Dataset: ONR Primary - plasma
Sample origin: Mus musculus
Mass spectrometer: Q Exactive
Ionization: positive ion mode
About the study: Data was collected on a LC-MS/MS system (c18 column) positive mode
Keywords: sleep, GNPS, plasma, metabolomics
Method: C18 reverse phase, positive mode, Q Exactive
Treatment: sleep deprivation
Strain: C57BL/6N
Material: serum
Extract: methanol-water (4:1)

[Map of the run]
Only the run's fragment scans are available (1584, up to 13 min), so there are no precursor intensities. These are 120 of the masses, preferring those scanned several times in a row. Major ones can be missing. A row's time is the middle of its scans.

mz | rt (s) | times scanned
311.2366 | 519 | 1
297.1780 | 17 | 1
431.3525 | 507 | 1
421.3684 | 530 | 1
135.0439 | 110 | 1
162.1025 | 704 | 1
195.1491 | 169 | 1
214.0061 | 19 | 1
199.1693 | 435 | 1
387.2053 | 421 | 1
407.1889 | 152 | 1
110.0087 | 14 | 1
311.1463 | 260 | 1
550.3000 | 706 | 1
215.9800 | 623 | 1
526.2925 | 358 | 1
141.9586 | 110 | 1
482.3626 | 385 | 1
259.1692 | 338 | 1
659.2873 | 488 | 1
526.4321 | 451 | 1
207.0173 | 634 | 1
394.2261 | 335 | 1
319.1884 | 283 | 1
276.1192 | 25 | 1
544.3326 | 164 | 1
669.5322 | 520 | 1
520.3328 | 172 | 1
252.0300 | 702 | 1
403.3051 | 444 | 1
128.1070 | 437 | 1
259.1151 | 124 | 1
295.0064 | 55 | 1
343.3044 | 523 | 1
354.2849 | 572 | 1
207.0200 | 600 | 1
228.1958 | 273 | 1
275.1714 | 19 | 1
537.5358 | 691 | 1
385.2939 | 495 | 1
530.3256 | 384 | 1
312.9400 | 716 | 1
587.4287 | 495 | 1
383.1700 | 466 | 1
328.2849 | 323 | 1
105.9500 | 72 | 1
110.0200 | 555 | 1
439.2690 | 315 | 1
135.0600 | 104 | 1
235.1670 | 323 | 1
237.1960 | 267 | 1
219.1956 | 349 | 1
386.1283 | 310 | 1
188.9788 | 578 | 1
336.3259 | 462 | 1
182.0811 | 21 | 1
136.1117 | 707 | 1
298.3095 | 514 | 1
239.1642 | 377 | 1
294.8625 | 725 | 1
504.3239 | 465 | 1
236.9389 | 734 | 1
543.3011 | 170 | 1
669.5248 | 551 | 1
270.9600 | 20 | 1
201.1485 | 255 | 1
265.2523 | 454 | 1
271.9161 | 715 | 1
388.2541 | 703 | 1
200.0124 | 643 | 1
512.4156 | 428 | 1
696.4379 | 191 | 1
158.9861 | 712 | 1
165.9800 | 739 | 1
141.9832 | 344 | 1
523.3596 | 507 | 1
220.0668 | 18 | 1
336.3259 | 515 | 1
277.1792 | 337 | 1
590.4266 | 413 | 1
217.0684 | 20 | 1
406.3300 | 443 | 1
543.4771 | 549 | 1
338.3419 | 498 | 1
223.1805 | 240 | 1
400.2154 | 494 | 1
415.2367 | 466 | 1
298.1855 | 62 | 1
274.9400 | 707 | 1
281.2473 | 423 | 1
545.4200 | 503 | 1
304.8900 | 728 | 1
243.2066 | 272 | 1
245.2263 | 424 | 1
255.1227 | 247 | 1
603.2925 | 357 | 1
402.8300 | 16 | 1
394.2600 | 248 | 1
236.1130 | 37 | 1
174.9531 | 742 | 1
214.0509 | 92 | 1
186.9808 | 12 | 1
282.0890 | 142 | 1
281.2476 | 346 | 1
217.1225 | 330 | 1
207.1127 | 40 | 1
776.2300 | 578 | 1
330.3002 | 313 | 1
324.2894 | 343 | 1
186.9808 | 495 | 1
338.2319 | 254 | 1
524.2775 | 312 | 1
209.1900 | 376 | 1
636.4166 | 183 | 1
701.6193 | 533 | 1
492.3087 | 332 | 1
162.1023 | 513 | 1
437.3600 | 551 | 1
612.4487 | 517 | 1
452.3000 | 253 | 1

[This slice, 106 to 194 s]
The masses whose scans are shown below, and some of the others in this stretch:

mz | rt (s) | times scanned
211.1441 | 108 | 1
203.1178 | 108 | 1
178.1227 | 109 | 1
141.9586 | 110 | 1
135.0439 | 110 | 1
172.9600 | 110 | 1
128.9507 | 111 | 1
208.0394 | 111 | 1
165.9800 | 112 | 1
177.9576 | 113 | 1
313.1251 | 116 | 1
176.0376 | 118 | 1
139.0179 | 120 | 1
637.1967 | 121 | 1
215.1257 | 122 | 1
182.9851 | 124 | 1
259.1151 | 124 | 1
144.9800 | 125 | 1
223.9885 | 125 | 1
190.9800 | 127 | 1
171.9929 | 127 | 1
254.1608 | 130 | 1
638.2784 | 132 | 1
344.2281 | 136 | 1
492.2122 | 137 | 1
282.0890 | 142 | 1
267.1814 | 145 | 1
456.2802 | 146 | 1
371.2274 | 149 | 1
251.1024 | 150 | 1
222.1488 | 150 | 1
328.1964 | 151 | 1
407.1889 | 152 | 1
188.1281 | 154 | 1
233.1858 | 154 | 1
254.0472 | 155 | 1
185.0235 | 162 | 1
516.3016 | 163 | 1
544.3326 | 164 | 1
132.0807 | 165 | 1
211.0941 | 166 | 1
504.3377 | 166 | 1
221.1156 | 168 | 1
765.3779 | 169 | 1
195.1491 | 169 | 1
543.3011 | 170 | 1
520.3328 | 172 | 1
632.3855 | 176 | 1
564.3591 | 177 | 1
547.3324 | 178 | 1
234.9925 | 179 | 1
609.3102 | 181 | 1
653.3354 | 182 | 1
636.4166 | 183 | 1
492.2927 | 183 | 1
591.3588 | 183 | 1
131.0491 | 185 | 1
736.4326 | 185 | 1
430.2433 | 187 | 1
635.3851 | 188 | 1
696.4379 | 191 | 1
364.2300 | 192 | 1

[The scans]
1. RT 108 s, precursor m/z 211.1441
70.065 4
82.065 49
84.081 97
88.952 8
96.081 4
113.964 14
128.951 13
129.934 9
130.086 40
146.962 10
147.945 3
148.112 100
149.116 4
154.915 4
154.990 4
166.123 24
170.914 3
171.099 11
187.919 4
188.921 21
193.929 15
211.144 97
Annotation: Ion C11H19N2O2+, likely [M+H]+ of C11H18N2O2; structure open. Confidence 0.83. Likely class: Carboxylic acids and derivatives.
Fragment ions: 82.065 C5H8N+; 84.081 C5H10N+; 96.081 C6H10N+; 130.086 C6H12NO2+ loss of C5H7N; 148.112 C10H14N+ loss of CH5NO2; 166.123 C10H16NO+ loss of CH3NO; 211.144 precursor

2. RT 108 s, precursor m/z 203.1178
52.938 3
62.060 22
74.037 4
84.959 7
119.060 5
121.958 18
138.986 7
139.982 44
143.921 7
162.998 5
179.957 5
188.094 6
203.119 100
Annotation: By mass alone: 119.060 C7H7N2+, 62.060 C2H8NO+.

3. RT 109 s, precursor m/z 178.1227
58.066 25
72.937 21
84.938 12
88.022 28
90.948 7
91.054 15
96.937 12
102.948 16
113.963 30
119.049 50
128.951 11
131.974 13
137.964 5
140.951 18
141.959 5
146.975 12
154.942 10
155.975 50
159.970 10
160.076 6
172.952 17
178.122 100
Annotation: Composition C11H16NO+; not identified further. Some main peaks are unassigned, so the spectrum may be mixed.

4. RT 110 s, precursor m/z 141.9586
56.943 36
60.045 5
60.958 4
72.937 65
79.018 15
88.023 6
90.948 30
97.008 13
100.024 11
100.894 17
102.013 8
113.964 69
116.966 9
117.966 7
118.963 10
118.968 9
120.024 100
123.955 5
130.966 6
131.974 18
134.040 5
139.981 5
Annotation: Reads as inorganic or metal-containing ion. This scan alone may not settle the call. Confidence 0.78.

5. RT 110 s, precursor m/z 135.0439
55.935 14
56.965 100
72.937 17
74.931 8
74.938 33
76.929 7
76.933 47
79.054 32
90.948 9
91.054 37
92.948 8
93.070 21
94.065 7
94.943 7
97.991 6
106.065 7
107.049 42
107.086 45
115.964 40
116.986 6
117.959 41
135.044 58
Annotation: Tentative composition C8H7O2+. May be an in-source fragment. Some main peaks are unassigned, so the spectrum may be mixed.

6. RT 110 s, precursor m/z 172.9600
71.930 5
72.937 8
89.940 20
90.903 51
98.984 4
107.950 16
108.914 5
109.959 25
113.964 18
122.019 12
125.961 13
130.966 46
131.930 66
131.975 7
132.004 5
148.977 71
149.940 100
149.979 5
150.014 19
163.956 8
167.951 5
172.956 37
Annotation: Reads as inorganic or metal-containing ion. Confidence 0.80.

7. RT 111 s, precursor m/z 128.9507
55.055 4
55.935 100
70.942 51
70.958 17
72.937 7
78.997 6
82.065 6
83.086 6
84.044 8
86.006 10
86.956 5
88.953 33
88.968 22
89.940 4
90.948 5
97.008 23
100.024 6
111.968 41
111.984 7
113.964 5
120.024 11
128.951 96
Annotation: Reads as inorganic or metal-containing ion. Confidence 0.80.

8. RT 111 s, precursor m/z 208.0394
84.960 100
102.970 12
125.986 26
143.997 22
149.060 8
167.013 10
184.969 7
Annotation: Reads as inorganic or metal-containing ion. Confidence 0.80.

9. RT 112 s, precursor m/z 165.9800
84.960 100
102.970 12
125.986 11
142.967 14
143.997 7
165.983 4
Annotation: Reads as inorganic or metal-containing ion. Confidence 0.80.

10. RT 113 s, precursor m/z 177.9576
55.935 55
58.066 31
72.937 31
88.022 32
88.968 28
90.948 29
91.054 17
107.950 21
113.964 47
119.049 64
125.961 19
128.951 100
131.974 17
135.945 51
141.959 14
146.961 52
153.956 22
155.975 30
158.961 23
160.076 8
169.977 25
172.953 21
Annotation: Reads as inorganic or metal-containing ion. Confidence 0.80.

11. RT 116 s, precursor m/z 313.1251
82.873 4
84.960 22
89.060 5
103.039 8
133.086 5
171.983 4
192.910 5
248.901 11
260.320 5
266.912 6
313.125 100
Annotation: By mass alone: 103.039 C4H7O3+, 89.060 C4H9O2+. Possible markers: 89.060 (polyethylene glycol unit).

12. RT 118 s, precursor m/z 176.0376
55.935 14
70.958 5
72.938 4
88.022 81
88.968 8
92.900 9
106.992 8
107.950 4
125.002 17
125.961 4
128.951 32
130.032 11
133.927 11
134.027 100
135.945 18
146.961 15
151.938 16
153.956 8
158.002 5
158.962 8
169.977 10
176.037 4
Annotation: Tentatively CC(=O)N1CSCC1C(=O)O (C6H9NO3S, [M+H]+). Confidence 0.68. Likely class: Carboxylic acids and derivatives.
Fragment ions: 88.022 C3H6NS+ loss of C3H4O3; 88.968 C2HO2S+ loss of C4H9NO; 130.032 C5H8NOS+ loss of CH2O2; 134.027 C4H8NO2S+ loss of C2H2O; 176.037 precursor
Structure candidates for C6H9NO3S [M+H]+, most likely first: CC(=O)N1CSCC1C(=O)O (0.68); N-Acetyl-thiaproline, CC(=O)N1CCSC1C(=O)O (0.07); none of these (0.25)

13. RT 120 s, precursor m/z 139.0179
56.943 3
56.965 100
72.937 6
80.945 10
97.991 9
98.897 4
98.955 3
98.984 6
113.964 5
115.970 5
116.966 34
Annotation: Reads as inorganic or metal-containing ion. Confidence 0.80.

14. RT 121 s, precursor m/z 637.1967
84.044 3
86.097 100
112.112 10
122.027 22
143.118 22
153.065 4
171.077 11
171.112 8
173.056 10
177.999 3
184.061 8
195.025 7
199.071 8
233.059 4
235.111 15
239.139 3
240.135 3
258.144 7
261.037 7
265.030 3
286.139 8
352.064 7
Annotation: Ion C23H37N6O11S2+, likely [M+H]+ of C23H36N6O11S2; structure open. Confidence 0.78.
Fragment ions: 86.097 C5H12N+; 112.112 C7H14N+; 122.027 C3H8NO2S+; 143.118 C7H15N2O+; 171.077 C7H11N2O3+; 171.112 C8H15N2O2+; 173.056 C6H9N2O4+; 184.061 C8H10NO4+; 199.071 C8H11N2O4+; 258.144 C11H20N3O4+; 286.139 C12H20N3O5+

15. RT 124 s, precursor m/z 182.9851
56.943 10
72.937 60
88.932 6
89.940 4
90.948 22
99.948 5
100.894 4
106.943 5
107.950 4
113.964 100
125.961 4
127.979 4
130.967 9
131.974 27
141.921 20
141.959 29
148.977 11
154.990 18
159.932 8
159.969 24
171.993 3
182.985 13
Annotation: Reads as inorganic or metal-containing ion. Confidence 0.80.

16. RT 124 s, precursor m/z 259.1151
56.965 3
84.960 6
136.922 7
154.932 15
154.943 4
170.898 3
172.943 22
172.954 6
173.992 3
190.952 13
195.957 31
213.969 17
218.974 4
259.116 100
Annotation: Reads as inorganic or metal-containing ion. Confidence 0.80.

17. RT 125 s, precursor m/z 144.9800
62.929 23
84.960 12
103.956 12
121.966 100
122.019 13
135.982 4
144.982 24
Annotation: Reads as inorganic or metal-containing ion. Confidence 0.80.

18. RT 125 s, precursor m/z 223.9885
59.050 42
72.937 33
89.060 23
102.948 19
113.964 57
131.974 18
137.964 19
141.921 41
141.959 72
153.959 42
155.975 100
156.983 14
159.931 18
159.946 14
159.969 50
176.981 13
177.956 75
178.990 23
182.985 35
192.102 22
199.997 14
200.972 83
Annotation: Reads as inorganic or metal-containing ion. Confidence 0.80.

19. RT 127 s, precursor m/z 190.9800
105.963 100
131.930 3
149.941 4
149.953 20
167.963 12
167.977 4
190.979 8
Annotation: Reads as inorganic or metal-containing ion. Confidence 0.80.

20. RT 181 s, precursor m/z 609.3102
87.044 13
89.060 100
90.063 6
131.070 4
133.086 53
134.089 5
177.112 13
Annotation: Tentative composition C26H50NaO14+. This ion alone may not settle the call. Confidence 0.56.
Fragment ions: 87.044 C4H7O2+; 89.060 C4H9O2+; 133.086 C6H13O3+; 177.112 C8H17O4+

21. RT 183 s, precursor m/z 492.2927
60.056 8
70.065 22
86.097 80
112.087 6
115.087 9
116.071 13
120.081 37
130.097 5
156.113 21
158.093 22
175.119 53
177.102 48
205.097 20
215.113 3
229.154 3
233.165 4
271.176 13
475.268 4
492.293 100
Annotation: Ion C23H38N7O5+, likely [M+H]+ of C23H37N7O5; structure open. Confidence 0.99.
Fragment ions: 70.065 C4H8N+; 86.097 C5H12N+; 112.087 C5H10N3+; 115.087 C5H11N2O+; 116.071 C5H10NO2+; 120.081 C8H10N+; 130.097 C5H12N3O+; 156.113 C7H14N3O+; 158.093 C6H12N3O2+; 175.119 C6H15N4O2+; 177.102 C10H13N2O+; 205.097 C11H13N2O2+; 233.165 C14H21N2O+; 271.176 C12H23N4O3+; 475.268 C23H35N6O5+ loss of NH3; 492.293 precursor
Structure candidates for C23H37N7O5 [M+H]+, most likely first: CC(C)CC(NC(=O)C(Cc1ccccc1)NC(=O)CN)C(=O)NC(CCCN=C(N)N)C(=O)O (0.22); none of these (0.78)

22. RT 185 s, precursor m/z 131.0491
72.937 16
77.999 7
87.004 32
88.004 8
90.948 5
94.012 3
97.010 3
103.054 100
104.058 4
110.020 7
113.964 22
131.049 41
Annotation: Composition C9H7O+; not identified further. Confidence 0.92.
Fragment ions: 103.054 C8H7+ loss of CO; 131.049 precursor
Structure candidates, most likely first: Cinnamic acid, O=C(O)C=Cc1ccccc1 as [M+H-H2O]+ (0.22); Indenone, O=C1C=Cc2ccccc21 as [M+H]+ (0.04); none of these (0.74)

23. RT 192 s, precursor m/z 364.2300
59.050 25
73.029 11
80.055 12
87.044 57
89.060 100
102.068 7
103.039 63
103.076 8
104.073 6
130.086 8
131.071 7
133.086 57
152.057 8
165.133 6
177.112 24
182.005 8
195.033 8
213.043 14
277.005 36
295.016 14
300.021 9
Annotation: By mass alone: 133.086 C6H13O3+, 131.071 C6H11O3+, 103.076 C5H11O2+, 103.039 C4H7O3+, 89.060 C4H9O2+, 87.044 C4H7O2+, 73.029 C3H5O2+, 59.050 C3H7O+. Possible markers: 133.086 (polyethylene glycol unit), 89.060 (polyethylene glycol unit).

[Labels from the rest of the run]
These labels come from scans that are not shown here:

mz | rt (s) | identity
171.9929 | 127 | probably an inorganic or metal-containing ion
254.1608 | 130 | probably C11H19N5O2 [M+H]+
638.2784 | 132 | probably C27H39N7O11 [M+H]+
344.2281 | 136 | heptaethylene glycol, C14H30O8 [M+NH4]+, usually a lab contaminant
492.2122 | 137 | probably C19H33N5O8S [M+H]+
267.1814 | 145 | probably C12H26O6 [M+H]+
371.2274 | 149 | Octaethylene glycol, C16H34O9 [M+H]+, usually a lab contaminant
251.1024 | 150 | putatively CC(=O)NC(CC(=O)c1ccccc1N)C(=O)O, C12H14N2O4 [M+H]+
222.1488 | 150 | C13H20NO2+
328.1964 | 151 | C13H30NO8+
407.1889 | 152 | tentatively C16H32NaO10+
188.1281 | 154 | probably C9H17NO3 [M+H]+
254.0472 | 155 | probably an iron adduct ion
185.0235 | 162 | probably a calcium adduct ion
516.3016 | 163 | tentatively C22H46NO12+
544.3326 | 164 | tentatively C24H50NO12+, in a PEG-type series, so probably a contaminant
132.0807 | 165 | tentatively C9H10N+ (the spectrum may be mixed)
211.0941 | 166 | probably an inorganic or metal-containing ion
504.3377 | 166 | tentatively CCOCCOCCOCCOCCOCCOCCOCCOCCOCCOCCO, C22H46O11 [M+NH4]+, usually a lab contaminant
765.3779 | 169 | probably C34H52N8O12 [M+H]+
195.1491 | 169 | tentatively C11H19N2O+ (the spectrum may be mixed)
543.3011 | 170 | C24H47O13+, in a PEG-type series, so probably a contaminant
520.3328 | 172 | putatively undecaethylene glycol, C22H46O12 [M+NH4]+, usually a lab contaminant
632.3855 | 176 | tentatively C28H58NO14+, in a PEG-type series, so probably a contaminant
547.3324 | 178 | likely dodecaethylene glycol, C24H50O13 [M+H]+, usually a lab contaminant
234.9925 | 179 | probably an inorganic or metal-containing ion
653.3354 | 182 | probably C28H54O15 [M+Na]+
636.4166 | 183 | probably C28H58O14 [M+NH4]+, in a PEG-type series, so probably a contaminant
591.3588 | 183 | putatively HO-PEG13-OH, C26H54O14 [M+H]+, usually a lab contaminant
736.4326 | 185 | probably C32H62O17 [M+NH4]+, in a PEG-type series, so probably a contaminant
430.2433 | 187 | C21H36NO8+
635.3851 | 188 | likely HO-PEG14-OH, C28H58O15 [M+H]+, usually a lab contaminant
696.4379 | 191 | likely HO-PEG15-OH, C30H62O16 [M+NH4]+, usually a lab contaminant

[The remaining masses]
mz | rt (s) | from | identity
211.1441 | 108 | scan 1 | probably C11H18N2O2 [M+H]+
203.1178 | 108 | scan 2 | not assigned
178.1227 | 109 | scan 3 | probably C11H16NO+ (the spectrum may be mixed)
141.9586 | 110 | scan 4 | probably an inorganic or metal-containing ion
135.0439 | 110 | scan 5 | tentatively C8H7O2+ (the spectrum may be mixed)
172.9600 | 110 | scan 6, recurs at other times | probably an inorganic or metal-containing ion (perhaps background, or a peak's tail)
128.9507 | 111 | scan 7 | probably an inorganic or metal-containing ion
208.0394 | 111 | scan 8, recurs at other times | probably an inorganic or metal-containing ion (perhaps background, or a peak's tail)
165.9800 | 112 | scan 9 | probably an inorganic or metal-containing ion
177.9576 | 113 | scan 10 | probably an inorganic or metal-containing ion
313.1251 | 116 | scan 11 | not assigned
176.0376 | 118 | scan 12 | tentatively CC(=O)N1CSCC1C(=O)O, C6H9NO3S [M+H]+
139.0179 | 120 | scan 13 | probably an inorganic or metal-containing ion
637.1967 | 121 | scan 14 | probably C23H36N6O11S2 [M+H]+
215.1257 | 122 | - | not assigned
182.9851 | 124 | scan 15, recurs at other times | probably an inorganic or metal-containing ion (perhaps background, or a peak's tail)
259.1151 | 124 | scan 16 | probably an inorganic or metal-containing ion
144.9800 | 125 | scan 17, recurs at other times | probably an inorganic or metal-containing ion (perhaps background, or a peak's tail)
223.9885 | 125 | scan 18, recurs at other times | probably an inorganic or metal-containing ion (perhaps background, or a peak's tail)
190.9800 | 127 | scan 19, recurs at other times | probably an inorganic or metal-containing ion (perhaps background, or a peak's tail)
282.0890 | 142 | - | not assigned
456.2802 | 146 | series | probably an ethoxylated polymer, in a series with steps of C2H4O
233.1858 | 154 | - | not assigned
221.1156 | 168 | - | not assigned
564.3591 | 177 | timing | probably [M+NH4]+ of the molecule that gives 547.3324 (likely dodecaethylene glycol), usually a lab contaminant
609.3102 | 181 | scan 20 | tentatively C26H50NaO14+
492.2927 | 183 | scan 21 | probably C23H37N7O5 [M+H]+
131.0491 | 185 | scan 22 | C9H7O+
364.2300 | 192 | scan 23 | not assigned

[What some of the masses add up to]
- At 178 s, 2 masses probably come from one molecule, likely dodecaethylene glycol (C24H50O13), usually a lab contaminant: 547.3324 [M+H]+ and 564.3591 [M+NH4]+.